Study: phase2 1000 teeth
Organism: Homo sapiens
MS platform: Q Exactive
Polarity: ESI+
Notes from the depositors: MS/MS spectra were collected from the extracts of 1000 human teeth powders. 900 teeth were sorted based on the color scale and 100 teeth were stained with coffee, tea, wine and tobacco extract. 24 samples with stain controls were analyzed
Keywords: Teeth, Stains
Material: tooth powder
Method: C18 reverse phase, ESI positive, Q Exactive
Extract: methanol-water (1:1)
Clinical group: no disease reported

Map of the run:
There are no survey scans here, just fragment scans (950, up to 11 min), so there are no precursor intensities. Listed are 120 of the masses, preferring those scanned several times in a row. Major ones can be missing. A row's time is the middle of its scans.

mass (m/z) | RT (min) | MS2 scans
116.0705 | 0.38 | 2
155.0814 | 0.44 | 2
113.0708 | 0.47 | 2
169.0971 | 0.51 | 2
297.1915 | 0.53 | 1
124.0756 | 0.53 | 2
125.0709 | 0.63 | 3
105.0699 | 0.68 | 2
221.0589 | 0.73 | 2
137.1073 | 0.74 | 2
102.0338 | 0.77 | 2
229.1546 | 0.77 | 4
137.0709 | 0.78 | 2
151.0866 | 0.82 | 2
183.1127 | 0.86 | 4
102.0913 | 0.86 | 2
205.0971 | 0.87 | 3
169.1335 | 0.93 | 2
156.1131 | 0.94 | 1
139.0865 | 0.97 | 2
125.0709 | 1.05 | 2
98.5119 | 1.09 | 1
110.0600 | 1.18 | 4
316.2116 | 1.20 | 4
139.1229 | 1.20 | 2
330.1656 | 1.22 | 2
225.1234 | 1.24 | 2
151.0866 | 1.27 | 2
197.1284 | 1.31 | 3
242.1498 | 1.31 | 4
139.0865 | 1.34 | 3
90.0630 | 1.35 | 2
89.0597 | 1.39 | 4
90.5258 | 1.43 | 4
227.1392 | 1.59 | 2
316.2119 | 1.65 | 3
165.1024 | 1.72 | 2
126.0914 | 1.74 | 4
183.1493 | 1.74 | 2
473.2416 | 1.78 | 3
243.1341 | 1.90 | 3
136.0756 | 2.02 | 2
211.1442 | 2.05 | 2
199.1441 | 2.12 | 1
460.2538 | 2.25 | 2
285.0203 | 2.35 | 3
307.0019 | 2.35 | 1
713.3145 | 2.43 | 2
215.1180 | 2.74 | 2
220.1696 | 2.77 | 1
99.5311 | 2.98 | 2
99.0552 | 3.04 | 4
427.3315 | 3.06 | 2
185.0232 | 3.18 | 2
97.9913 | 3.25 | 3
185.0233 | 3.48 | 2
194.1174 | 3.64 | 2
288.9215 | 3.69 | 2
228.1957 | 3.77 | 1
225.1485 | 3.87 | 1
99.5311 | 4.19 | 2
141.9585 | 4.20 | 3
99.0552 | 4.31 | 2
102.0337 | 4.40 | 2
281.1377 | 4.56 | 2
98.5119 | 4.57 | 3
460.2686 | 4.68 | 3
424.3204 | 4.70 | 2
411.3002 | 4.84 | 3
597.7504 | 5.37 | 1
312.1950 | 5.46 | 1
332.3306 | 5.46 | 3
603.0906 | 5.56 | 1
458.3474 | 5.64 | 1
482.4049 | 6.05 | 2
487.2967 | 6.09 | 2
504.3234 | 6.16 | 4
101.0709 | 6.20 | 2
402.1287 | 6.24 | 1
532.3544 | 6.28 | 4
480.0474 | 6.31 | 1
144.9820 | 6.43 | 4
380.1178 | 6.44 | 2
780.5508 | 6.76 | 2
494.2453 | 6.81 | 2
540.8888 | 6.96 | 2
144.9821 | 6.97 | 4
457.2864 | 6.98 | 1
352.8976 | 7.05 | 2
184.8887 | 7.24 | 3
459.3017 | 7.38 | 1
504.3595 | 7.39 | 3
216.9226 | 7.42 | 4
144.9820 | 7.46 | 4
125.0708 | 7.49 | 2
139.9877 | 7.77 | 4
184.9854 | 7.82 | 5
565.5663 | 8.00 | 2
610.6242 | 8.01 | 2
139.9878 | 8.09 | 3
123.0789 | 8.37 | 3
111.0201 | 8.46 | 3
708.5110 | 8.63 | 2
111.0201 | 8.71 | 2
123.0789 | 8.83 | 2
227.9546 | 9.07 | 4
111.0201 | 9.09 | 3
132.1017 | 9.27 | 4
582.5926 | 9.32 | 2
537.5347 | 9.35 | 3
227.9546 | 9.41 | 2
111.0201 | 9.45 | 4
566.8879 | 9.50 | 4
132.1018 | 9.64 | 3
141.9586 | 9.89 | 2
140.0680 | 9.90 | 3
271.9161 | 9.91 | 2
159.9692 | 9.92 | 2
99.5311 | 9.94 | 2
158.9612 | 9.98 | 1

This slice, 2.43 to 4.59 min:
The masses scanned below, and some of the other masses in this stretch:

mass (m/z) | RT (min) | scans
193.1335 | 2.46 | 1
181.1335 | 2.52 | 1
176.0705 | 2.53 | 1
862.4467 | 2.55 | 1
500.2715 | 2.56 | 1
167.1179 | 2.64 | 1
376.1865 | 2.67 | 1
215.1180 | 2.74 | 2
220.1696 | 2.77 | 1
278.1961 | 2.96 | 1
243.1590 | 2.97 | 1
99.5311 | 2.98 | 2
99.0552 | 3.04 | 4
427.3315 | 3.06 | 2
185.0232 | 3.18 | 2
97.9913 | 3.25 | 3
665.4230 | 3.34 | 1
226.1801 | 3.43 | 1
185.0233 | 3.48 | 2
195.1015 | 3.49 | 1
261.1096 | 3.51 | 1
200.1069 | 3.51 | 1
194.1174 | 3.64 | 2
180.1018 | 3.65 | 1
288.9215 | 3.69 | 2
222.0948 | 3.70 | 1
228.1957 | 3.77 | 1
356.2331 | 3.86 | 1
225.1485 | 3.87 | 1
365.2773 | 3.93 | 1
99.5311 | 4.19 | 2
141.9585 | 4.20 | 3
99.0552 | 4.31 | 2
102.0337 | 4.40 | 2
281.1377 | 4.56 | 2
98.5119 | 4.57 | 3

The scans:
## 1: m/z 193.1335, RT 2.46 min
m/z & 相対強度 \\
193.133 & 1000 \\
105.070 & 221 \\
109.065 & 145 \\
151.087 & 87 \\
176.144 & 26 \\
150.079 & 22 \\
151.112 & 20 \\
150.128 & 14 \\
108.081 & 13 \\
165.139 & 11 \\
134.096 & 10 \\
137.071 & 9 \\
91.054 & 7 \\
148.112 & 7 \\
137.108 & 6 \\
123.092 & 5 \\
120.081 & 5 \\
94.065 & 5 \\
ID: Likely formula C11H16N2O ([M+H]+, ion C11H17N2O+). (p = 0.95)

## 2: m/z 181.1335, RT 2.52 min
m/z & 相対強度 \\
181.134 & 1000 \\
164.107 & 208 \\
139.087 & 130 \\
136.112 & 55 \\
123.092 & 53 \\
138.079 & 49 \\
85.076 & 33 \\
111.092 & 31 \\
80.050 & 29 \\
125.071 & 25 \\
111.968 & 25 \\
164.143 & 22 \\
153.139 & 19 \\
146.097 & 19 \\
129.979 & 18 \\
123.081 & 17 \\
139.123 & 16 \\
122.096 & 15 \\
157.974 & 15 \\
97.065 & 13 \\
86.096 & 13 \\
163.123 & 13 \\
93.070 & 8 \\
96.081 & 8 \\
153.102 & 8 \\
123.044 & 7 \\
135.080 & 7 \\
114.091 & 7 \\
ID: Peaks explained: 164.107 C10H14NO+, 139.087 C7H11N2O+, 136.112 C9H14N+, 123.092 C7H11N2+. Ion formula C10H17N2O+; adduct and structure open. (p = 0.97)

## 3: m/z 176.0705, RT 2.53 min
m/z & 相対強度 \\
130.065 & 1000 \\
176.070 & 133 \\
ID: Likely formula C10H9NO2 ([M+H]+, ion C10H10NO2+). (p = 0.99).
Ranked candidates for C10H9NO2 [M+H]+: Indole-3-acetic acid, O=C(O)Cc1c[nH]c2ccccc12 (0.30); none of these (0.70)

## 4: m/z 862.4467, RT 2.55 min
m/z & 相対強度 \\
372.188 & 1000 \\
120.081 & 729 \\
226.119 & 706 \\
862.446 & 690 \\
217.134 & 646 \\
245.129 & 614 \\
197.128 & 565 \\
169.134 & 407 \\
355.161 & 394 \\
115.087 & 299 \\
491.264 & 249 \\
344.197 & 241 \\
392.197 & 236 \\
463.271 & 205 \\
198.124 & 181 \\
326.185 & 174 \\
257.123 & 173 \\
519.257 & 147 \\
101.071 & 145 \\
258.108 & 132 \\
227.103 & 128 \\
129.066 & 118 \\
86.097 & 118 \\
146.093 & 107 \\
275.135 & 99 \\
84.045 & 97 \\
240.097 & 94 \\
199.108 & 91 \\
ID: Fragment formulas: 245.129 C14H17N2O2+, 226.119 C10H16N3O3+, 217.134 C13H17N2O+, 120.081 C8H10N+. Likely formula C43H59N9O10 ([M+H]+, ion C43H60N9O10+). (p = 0.94).
Ranked candidates for C43H59N9O10 [M+H]+: CC(C)C(N)C(=O)N1CCCC1C(=O)NC(Cc1ccccc1)C(=O)NC(Cc1ccccc1)C(=O)N1CCCC1C(=O)NC(CCC(N)=O)C(=O)NC(CCC(N)=O)C(=O)O (in silico) (0.21); none of these (0.79)

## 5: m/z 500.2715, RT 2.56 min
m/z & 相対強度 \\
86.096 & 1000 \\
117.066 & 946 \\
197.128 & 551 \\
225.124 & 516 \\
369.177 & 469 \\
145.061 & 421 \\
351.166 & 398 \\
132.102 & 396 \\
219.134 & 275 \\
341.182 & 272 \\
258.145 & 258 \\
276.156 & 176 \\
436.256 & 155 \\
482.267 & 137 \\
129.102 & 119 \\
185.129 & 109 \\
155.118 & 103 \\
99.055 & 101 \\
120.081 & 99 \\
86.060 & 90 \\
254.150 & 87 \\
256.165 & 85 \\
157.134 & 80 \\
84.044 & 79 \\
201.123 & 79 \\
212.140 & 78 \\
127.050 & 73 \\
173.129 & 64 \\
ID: Likely formula C22H37N5O8 ([M+H]+, ion C22H38N5O8+). (p = 0.99)

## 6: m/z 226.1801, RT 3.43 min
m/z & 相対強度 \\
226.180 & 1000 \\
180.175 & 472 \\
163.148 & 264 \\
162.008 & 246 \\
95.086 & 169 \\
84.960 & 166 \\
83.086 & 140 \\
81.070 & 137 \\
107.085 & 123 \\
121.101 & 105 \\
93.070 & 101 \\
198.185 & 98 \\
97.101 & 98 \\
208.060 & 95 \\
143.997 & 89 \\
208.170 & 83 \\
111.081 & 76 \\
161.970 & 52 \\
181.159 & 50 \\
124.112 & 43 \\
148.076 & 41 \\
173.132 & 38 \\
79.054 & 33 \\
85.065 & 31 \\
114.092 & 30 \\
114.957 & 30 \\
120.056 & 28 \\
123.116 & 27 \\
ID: Ion formula C13H24NO2+; adduct and structure open. (p = 1.00).
Ranked candidates: 13-amino-13-oxotridecanoic acid, NC(=O)CCCCCCCCCCCC(=O)O as [M+H-H2O]+ (in silico) (0.07); 12-cyanododecanoic acid, N#CCCCCCCCCCCCC(=O)O as [M+H]+ (0.04); none of these (0.89)

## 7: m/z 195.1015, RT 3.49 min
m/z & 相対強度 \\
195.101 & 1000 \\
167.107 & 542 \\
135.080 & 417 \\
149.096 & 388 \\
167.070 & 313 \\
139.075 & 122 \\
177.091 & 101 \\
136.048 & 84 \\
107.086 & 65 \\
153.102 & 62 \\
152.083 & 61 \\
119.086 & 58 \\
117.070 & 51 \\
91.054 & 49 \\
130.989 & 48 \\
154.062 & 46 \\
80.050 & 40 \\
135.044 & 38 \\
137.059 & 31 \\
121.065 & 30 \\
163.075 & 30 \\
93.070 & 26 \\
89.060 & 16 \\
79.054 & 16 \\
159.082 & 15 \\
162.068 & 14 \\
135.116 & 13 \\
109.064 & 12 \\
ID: Fragment formulas: 167.107 C10H15O2+, 167.070 C9H11O3+, 149.096 C10H13O+, 135.080 C9H11O+. Likely formula C11H14O3 ([M+H]+, ion C11H15O3+). (p = 0.85)

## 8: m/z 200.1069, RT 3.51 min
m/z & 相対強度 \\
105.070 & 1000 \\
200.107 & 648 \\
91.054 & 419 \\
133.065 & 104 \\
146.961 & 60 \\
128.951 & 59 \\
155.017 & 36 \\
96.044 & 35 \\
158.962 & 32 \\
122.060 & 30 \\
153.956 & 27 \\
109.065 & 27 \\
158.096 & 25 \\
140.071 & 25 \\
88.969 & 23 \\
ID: Assigned product ions: 105.070 C8H9+, 91.054 C7H7+. Ion formula C13H14NO+; adduct and structure open. (p = 1.00)

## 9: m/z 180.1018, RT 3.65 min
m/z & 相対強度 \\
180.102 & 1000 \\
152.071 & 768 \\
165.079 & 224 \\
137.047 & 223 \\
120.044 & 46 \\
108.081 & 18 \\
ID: Assigned product ions: 152.071 C8H10NO2+, 120.044 C7H6NO+. Ion formula C10H14NO2+; adduct and structure open. (p = 1.00)

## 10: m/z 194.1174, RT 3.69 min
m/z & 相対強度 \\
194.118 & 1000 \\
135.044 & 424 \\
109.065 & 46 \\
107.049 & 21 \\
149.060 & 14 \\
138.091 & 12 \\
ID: Fragment formulas: 135.044 C8H7O2+, 109.065 C7H9O+, 107.049 C7H7O+. Ion formula C11H16NO2+; adduct and structure open. (p = 0.99)

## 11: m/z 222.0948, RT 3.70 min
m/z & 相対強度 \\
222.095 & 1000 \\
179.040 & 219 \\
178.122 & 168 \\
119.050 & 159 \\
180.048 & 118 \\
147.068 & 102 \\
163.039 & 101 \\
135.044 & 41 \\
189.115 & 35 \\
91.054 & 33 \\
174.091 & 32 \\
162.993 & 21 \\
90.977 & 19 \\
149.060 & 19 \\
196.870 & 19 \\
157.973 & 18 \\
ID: Assigned ions: 180.048 C9H10NOS+, 178.122 C11H16NO+, 174.091 C11H12NO+, 119.050 C8H7O+, 91.054 C7H7+. Likely formula C12H15NOS ([M+H]+, ion C12H16NOS+). (p = 0.75)

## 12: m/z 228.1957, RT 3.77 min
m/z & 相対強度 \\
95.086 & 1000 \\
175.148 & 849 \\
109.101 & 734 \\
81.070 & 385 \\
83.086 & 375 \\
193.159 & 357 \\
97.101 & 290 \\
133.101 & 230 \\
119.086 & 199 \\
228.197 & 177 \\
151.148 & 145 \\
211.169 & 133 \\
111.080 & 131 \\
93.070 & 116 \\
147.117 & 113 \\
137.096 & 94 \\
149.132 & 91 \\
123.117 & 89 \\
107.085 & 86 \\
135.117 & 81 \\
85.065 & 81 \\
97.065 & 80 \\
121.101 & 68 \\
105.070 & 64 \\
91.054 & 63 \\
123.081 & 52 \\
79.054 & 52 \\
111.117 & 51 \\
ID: Ion formula C13H26NO2+; adduct and structure open. (p = 1.00)

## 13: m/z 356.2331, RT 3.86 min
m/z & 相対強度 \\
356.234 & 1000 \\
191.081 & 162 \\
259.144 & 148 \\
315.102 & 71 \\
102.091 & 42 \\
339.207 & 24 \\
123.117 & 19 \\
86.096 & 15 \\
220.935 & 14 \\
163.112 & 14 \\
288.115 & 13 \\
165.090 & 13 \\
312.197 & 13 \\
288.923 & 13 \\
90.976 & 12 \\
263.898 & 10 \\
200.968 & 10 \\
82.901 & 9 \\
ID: Ion formula C21H30N3O2+; adduct and structure open. (p = 0.99)

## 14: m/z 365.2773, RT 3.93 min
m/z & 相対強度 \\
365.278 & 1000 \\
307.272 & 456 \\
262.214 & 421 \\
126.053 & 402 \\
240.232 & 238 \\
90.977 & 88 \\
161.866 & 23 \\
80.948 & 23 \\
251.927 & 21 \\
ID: Lauramidopropyl betaine, CCCCCCCCCCCC(=O)NCCC[N+](C)(C)CC(=O)[O-] or a close isomer (C19H38N2O3, [M+Na]+). (p = 0.94) Class: Carboxylic acids and derivatives.

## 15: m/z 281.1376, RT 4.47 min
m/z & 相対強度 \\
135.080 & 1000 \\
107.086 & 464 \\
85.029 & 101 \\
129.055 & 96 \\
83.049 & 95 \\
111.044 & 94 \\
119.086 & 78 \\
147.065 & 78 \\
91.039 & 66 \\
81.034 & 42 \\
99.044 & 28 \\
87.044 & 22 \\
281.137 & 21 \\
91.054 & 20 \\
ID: Ion formula C15H21O5+; adduct and structure open. (p = 0.99).
Ranked candidates for C15H22O6 [M+H-H2O]+: Cc1ccc(C2OC(CO)C(O)C(C(O)CO)O2)cc1C (0.09); Cc1ccc(C2OCC(O)C(C(O)C(O)CO)O2)c(C)c1 (0.05); none of these (0.86)

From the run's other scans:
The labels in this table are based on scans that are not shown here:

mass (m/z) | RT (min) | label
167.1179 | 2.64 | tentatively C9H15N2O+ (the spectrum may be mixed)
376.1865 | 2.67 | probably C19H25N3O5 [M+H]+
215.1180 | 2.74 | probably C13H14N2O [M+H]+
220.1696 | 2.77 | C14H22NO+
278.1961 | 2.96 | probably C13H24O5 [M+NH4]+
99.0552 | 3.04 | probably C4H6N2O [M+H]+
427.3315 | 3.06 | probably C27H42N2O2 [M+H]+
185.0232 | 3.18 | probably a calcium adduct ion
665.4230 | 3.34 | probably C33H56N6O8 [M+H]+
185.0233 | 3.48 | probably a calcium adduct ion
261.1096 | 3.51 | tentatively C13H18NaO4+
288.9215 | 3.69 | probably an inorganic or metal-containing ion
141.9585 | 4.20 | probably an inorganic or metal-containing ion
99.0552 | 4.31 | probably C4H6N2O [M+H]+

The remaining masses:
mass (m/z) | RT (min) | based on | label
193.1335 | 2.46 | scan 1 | probably C11H16N2O [M+H]+
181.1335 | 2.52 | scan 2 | C10H17N2O+
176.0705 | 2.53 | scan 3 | probably C10H9NO2 [M+H]+
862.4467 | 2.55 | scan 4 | probably C43H59N9O10 [M+H]+
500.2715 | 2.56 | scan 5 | probably C22H37N5O8 [M+H]+
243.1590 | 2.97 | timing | probably [M+H-H2O]+ of the molecule that gives 278.1961 (C13H24O5)
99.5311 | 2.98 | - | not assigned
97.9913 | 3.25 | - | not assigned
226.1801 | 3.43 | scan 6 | C13H24NO2+
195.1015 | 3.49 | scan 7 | probably C11H14O3 [M+H]+
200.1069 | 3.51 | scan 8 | C13H14NO+
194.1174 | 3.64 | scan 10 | C11H16NO2+
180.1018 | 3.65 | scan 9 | C10H14NO2+
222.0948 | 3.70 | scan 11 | probably C12H15NOS [M+H]+
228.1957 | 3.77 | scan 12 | C13H26NO2+
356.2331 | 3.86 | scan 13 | C21H30N3O2+
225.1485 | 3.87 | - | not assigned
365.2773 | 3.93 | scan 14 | Lauramidopropyl betaine or an isomer, C19H38N2O3 [M+Na]+, usually a lab contaminant
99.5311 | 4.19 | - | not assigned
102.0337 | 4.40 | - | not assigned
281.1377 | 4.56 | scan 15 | C15H21O5+
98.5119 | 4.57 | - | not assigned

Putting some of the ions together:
- At 2.96 min, 2 masses probably come from one molecule, C13H24O5: 278.1961 [M+NH4]+ and 243.1590 [M+H-H2O]+.